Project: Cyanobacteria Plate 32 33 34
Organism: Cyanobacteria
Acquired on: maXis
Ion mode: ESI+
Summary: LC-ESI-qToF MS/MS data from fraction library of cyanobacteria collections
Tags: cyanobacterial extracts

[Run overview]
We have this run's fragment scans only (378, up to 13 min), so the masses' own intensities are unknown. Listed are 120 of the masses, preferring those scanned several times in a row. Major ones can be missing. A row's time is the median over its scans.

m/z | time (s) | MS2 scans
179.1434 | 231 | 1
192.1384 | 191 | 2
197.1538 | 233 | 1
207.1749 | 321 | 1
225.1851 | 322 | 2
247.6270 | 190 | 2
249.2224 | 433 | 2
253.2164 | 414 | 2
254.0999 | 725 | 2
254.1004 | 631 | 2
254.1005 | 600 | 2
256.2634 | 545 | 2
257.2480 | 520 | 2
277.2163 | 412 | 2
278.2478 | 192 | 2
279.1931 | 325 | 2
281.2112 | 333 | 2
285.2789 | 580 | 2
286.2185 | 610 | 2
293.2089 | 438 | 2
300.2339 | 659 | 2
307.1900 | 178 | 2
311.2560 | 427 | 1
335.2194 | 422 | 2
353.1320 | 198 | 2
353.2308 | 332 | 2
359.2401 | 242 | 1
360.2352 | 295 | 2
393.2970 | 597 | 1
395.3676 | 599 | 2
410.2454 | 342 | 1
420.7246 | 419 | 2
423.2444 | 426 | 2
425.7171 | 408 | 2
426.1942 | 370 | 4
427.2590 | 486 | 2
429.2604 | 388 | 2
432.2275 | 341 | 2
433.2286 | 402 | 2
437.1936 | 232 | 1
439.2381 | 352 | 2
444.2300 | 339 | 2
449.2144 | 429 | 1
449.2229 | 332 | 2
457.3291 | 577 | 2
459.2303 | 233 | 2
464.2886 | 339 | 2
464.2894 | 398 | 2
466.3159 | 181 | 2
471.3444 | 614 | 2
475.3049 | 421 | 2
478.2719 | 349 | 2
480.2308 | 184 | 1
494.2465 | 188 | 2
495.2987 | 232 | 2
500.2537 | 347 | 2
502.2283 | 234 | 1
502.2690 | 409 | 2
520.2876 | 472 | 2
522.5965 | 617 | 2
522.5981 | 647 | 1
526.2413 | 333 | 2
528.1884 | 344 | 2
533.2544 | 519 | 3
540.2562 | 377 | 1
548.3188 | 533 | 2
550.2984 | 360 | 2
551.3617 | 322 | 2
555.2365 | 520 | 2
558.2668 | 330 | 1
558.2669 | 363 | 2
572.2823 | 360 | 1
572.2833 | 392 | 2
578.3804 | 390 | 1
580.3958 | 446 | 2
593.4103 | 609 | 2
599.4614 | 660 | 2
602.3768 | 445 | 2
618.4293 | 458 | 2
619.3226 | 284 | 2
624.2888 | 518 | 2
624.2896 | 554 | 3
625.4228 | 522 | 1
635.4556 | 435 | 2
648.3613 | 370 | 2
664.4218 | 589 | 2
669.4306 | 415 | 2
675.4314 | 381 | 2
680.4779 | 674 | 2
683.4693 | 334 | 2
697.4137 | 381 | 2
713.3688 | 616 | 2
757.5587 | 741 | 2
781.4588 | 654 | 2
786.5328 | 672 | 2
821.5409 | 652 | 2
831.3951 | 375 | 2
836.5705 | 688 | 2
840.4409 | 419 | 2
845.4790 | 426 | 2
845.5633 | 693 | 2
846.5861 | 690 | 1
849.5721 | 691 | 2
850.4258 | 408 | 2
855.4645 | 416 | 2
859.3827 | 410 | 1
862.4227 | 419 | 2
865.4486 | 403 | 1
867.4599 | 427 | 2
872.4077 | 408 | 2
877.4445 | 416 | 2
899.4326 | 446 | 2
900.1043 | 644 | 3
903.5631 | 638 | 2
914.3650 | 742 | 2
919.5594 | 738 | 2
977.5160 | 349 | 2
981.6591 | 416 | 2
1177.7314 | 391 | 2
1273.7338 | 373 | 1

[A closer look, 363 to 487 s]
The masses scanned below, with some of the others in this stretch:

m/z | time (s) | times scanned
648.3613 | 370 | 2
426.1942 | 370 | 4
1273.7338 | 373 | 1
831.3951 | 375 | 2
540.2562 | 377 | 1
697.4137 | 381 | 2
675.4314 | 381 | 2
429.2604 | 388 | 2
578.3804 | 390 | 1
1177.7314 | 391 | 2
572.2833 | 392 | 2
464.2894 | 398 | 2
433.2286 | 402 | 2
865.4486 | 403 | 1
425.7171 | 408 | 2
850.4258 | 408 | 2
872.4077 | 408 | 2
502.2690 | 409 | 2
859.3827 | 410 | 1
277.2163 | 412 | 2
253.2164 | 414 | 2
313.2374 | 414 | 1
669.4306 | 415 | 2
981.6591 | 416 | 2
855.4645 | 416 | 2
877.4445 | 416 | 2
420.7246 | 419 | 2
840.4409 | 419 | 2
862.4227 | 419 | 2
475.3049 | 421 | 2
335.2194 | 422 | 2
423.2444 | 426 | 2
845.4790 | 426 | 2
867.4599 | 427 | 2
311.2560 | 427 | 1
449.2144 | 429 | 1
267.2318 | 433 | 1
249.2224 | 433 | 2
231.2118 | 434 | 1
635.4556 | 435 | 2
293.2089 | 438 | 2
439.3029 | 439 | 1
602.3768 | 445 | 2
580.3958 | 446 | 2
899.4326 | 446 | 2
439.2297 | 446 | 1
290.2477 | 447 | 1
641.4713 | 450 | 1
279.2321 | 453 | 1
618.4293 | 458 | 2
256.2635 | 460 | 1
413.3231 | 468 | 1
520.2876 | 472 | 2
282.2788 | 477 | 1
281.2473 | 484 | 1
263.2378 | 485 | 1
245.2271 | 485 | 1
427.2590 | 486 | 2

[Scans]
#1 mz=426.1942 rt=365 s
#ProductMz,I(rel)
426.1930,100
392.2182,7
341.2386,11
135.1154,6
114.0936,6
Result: Tentative composition C24H29ClN3O2+. A better scan would help confirm this.

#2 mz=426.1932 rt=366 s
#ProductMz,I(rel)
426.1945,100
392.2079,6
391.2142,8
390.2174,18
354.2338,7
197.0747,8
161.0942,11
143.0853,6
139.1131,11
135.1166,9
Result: Tentative composition C24H29ClN3O2+. A better scan would help confirm this.
Assigned peaks: 135.1166: C10H15+; 143.0853: C11H11+; 161.0942: C9H11N3+•; 390.2174: C24H28N3O2+ (loss of HCl); 426.1945: C24H29ClN3O2+ (precursor)

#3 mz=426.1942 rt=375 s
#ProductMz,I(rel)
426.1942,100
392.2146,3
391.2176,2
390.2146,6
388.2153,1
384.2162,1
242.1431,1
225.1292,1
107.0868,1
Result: Tentative composition C24H29ClN3O2+. A better scan would help confirm this.

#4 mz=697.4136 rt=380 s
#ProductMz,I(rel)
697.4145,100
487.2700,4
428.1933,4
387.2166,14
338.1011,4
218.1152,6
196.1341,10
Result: Tentative composition C36H58N4NaO8+. A better scan would help confirm this.
Assigned peaks: 196.1341: C11H18NO2+; 218.1152: C11H17NNaO2+; 487.2700: C28H39O7+; 697.4145: C36H58N4NaO8+ (precursor)
Chance of each structure for C36H58N4O8 [M+Na]+: Veraguamide H, C#CCCCC1OC(=O)C(C(C)C)N(C)C(=O)C2CCCN2C(=O)C(C(C)C)OC(=O)C(C(C)C)N(C)C(=O)C(C(C)C)NC(=O)C1C: 32%; other: 68%

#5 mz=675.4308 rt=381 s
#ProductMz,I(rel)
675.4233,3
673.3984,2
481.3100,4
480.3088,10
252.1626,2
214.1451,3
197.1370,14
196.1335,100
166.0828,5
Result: Tentative composition C36H59N4O8+. This ion alone may not settle the call.
Assigned peaks: 166.0828: C4H12N3O4+; 196.1335: C11H18NO2+

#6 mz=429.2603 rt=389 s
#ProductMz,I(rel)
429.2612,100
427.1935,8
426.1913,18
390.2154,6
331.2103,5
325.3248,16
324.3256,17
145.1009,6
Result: The ion is C24H38NaO5+. A better scan would help confirm this.

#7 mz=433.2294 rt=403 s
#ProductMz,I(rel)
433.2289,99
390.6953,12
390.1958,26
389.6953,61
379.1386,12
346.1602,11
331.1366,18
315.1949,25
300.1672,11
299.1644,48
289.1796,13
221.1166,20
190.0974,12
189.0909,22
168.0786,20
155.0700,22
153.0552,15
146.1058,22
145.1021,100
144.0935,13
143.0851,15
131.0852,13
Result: Low-mass fragments fit 153.0552 C8H9O3+, 145.1021 C11H13+, 143.0851 C11H11+, 131.0852 C10H11+.

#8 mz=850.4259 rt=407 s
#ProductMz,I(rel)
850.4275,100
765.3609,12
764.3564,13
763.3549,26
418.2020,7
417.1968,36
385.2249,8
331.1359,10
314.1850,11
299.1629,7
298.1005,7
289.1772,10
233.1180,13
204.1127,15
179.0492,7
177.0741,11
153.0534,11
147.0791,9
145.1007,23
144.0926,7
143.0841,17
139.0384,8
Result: Low-mass fragments fit 145.1007 C11H13+.

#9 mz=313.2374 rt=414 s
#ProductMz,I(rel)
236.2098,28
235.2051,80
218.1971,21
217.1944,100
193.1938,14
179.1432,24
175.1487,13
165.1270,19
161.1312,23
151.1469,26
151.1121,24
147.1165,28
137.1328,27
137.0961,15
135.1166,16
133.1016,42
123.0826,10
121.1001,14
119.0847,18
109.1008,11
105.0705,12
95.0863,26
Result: Level 3: related to *OC(CCC)CC(=O)O with * = one 14:1 acyl chain, with -C2H4 (-28.0313 Da). Formula C18H32O4, [M+H]+. Treat the relationship as a lead only.
Assigned peaks: 119.0847: C9H11+; 121.1001: C9H13+; 133.1016: C10H13+; 135.1166: C10H15+; 137.0961: C9H13O+; 137.1328: C10H17+; 147.1165: C11H15+; 151.1121: C10H15O+; 165.1270: C11H17O+; 179.1432: C12H19O+; 193.1938: C14H25+; 217.1944: C16H25+; 235.2051: C16H27O+ (loss of C2H6O3)

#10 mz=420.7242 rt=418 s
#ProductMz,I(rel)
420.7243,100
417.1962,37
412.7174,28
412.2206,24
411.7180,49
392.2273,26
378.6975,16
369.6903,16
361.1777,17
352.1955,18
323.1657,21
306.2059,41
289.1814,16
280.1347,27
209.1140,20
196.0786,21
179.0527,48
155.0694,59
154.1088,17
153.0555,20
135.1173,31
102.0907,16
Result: Low-mass fragments fit 135.1173 C10H15+.

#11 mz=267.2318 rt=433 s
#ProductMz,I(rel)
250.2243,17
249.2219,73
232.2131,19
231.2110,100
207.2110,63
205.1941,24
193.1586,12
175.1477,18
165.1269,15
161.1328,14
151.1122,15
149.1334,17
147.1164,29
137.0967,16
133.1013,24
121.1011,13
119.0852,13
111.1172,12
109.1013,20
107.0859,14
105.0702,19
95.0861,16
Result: The ion is C17H31O2+.
Assigned peaks: 95.0861: C7H11+; 105.0702: C8H9+; 107.0859: C8H11+; 109.1013: C8H13+; 111.1172: C8H15+; 119.0852: C9H11+; 121.1011: C9H13+; 133.1013: C10H13+; 137.0967: C9H13O+; 149.1334: C11H17+; 151.1122: C10H15O+; 165.1269: C11H17O+; 193.1586: C13H21O+ (loss of C4H10O); 205.1941: C15H25+ (loss of C2H6O2); 207.2110: C15H27+ (loss of C2H4O2); 231.2110: C17H27+ (loss of 2 H2O); 249.2219: C17H29O+ (loss of H2O)
Chance of each structure for C17H30O2 [M+H]+: 5-[(E)-tridec-4-enyl]oxolan-2-one, CCCCCCCCC=CCCCC1CCC(=O)O1: 29%; other: 71%

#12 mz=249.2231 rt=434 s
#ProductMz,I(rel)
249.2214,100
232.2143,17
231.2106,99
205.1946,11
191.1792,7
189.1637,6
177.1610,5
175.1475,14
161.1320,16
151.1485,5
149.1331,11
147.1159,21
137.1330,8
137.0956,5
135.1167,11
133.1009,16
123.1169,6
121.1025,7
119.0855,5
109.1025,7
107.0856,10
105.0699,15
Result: The ion is C17H29O+.
Assigned peaks: 105.0699: C8H9+; 107.0856: C8H11+; 119.0855: C9H11+; 123.1169: C9H15+; 133.1009: C10H13+; 135.1167: C10H15+; 137.0956: C9H13O+; 137.1330: C10H17+; 147.1159: C11H15+; 149.1331: C11H17+; 151.1485: C11H19+ (loss of C6H10O); 161.1320: C12H17+ (loss of C5H12O); 175.1475: C13H19+ (loss of C4H10O); 189.1637: C14H21+ (loss of C3H8O); 191.1792: C14H23+ (loss of C3H6O); 205.1946: C15H25+ (loss of C2H4O); 231.2106: C17H27+ (loss of H2O); 249.2214: C17H29O+ (precursor)

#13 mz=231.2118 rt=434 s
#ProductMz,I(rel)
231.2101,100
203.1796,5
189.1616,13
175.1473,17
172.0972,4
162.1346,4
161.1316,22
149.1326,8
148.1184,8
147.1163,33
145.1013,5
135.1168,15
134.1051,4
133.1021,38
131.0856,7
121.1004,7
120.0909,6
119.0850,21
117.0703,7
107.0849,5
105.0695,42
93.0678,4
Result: The ion is C17H27+.
Assigned peaks: 105.0695: C8H9+; 107.0849: C8H11+; 117.0703: C9H9+; 119.0850: C9H11+; 121.1004: C9H13+; 131.0856: C10H11+; 133.1021: C10H13+ (loss of C7H14); 135.1168: C10H15+ (loss of C7H12); 145.1013: C11H13+ (loss of C6H14); 147.1163: C11H15+ (loss of C6H12); 149.1326: C11H17+ (loss of C6H10); 161.1316: C12H17+ (loss of C5H10); 175.1473: C13H19+ (loss of C4H8); 203.1796: C15H23+ (loss of C2H4); 231.2101: C17H27+ (precursor)

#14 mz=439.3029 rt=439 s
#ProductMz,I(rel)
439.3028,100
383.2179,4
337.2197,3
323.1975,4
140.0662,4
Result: Tentative composition C21H39N6O4+.
Chance of each structure for C21H38N6O4 [M+H]+: Inogatran, NC(N)=NCCCNC(=O)C1CCCCN1C(=O)C(CC1CCCCC1)NCC(=O)O: 34%; other: 66%

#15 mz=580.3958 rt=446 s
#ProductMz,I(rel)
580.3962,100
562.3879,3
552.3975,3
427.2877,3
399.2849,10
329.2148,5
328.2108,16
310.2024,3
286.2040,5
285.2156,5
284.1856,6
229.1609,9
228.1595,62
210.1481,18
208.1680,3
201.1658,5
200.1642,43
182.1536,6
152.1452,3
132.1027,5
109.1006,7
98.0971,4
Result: Low-mass fragments fit 132.1027 C6H14NO2+, 109.1006 C8H13+, 98.0971 C6H12N+.

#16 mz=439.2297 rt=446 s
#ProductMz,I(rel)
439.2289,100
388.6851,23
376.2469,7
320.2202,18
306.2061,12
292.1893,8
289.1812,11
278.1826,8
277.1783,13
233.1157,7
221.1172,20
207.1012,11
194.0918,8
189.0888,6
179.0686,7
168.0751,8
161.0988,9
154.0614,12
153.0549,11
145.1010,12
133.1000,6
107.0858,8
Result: Losses from the precursor: C6H10O5 to 277.1783. Low-mass fragments fit 153.0549 C8H9O3+, 145.1010 C11H13+, 107.0858 C8H11+.

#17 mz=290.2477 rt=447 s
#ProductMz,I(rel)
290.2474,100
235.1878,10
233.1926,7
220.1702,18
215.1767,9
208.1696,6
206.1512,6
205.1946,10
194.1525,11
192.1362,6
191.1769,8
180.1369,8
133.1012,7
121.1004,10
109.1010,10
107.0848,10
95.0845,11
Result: Tentative composition C19H32NO+.
Assigned peaks: 95.0845: C7H11+; 107.0848: C8H11+; 109.1010: C8H13+; 121.1004: C9H13+; 133.1012: C10H13+; 180.1369: C11H18NO+; 205.1946: C15H25+ (loss of C4H7NO); 208.1696: C13H22NO+ (loss of C6H10); 220.1702: C14H22NO+ (loss of C5H10); 290.2474: C19H32NO+ (precursor)

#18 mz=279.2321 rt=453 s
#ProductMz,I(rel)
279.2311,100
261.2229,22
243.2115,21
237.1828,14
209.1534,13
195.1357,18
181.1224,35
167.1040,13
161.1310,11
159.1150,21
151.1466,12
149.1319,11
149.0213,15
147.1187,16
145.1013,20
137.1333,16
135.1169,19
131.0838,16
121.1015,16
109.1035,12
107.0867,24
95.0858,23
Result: Probably FA 18:3, C18H30O2, as [M+H]+.

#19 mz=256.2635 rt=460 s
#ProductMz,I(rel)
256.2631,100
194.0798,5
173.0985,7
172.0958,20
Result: Tentative composition C16H34NO+.

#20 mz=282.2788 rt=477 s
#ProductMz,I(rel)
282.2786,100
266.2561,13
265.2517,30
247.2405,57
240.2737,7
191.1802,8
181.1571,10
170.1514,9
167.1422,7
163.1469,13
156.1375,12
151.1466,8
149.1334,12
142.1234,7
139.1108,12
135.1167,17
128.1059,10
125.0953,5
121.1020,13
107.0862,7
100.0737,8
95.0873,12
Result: Tentatively the lipid FA 18:1 amide (C18H35NO, [M+H]+).
Assigned peaks: 107.0862: C8H11+; 121.1020: C9H13+; 125.0953: C8H13O+; 128.1059: C7H14NO+; 135.1167: C10H15+; 139.1108: C9H15O+; 142.1234: C8H16NO+; 149.1334: C11H17+; 156.1375: C9H18NO+; 167.1422: C11H19O+; 247.2405: C18H31+ (loss of H2O + NH3); 265.2517: C18H33O+ (loss of NH3); 282.2786: C18H36NO+ (precursor)

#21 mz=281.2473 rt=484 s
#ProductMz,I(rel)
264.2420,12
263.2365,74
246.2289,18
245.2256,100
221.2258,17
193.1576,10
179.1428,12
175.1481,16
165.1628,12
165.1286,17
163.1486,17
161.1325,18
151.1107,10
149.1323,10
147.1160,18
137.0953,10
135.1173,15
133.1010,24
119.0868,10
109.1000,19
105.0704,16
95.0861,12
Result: Ion C18H33O2+, likely [M+H]+ of C18H32O2; structure open.
Assigned peaks: 95.0861: C7H11+; 105.0704: C8H9+; 109.1000: C8H13+; 133.1010: C10H13+; 135.1173: C10H15+; 137.0953: C9H13O+; 147.1160: C11H15+; 149.1323: C11H17+; 151.1107: C10H15O+; 163.1486: C12H19+; 165.1628: C12H21+; 179.1428: C12H19O+; 193.1576: C13H21O+ (loss of C5H12O); 221.2258: C16H29+ (loss of C2H4O2); 245.2256: C18H29+ (loss of 2 H2O); 263.2365: C18H31O+ (loss of H2O)

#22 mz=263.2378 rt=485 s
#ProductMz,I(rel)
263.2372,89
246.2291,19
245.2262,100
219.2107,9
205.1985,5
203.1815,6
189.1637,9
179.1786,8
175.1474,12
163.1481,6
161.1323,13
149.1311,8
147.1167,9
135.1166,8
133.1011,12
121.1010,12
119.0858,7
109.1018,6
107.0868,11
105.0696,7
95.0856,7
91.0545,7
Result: Elutes with scan 21, and together they fit one molecule, C18H32O2, as [M+H]+ there and [M+H-H2O]+ here. The ion is then C18H31O+.
Assigned peaks: 91.0545: C7H7+; 95.0856: C7H11+; 105.0696: C8H9+; 109.1018: C8H13+; 119.0858: C9H11+; 121.1010: C9H13+; 133.1011: C10H13+; 135.1166: C10H15+; 147.1167: C11H15+; 161.1323: C12H17+; 163.1481: C12H19+; 175.1474: C13H19+ (loss of C5H12O); 179.1786: C13H23+ (loss of C5H8O); 189.1637: C14H21+ (loss of C4H10O); 219.2107: C16H27+ (loss of C2H4O); 245.2262: C18H29+ (loss of H2O); 263.2372: C18H31O+ (precursor)

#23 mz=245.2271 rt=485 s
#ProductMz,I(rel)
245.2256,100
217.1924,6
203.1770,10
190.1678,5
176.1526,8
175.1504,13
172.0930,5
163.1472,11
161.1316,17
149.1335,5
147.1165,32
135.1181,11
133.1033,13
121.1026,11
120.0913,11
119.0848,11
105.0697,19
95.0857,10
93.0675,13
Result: Elutes with scan 21, and the two masses fit one molecule, C18H32O2, as [M+H]+ there and [M+H-2H2O]+ here. The ion is then C18H29+.
Assigned peaks: 95.0857: C7H11+; 105.0697: C8H9+; 119.0848: C9H11+; 147.1165: C11H15+ (loss of C7H14); 149.1335: C11H17+ (loss of C7H12); 161.1316: C12H17+ (loss of C6H12); 163.1472: C12H19+ (loss of C6H10); 245.2256: C18H29+ (precursor)

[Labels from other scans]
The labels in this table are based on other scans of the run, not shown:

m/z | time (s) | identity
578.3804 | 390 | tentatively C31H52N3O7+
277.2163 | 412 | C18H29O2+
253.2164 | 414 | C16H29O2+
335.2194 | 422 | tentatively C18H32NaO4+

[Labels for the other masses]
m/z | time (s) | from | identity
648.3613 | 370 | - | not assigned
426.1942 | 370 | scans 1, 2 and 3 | tentatively C24H29ClN3O2+
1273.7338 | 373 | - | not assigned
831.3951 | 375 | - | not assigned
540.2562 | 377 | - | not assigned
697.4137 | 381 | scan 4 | tentatively C36H58N4NaO8+
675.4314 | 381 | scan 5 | tentatively C36H59N4O8+
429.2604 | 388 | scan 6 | probably C24H38NaO5+
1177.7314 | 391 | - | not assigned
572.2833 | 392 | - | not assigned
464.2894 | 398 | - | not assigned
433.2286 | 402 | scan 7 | not assigned
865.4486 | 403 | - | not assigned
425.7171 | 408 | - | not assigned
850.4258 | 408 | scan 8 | not assigned
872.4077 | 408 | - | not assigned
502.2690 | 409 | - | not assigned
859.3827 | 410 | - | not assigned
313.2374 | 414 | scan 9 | probably C18H32O4 [M+H]+
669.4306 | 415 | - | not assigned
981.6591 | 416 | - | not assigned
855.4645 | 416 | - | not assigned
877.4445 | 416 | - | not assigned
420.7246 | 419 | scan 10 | not assigned
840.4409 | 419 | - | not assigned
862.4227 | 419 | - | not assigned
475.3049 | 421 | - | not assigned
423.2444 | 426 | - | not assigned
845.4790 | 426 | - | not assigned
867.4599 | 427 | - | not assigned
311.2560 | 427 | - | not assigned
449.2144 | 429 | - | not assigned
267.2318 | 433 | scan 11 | C17H31O2+
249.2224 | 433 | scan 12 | C17H29O+
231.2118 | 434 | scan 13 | C17H27+
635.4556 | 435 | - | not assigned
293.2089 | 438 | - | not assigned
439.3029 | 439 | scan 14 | tentatively C21H39N6O4+
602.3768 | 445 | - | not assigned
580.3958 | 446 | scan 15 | not assigned
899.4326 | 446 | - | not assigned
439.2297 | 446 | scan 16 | not assigned
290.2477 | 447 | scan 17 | tentatively C19H32NO+
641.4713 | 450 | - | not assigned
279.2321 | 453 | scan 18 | likely FA 18:3, C18H30O2 [M+H]+
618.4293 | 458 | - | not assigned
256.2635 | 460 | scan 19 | tentatively C16H34NO+
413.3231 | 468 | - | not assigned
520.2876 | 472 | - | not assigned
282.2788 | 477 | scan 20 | tentatively FA 18:1 amide, C18H35NO [M+H]+, usually a lab contaminant
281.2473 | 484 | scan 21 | probably C18H32O2 [M+H]+
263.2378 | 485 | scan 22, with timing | probably [M+H-H2O]+ of the molecule that gives 281.2473 (C18H32O2)
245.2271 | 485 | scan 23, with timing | probably [M+H-2H2O]+ of the molecule that gives 281.2473 (C18H32O2)
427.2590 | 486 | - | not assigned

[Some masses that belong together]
- At 484 s, 3 masses probably come from one molecule, C18H32O2: 281.2473 [M+H]+, 263.2378 [M+H-H2O]+ and 245.2271 [M+H-2H2O]+.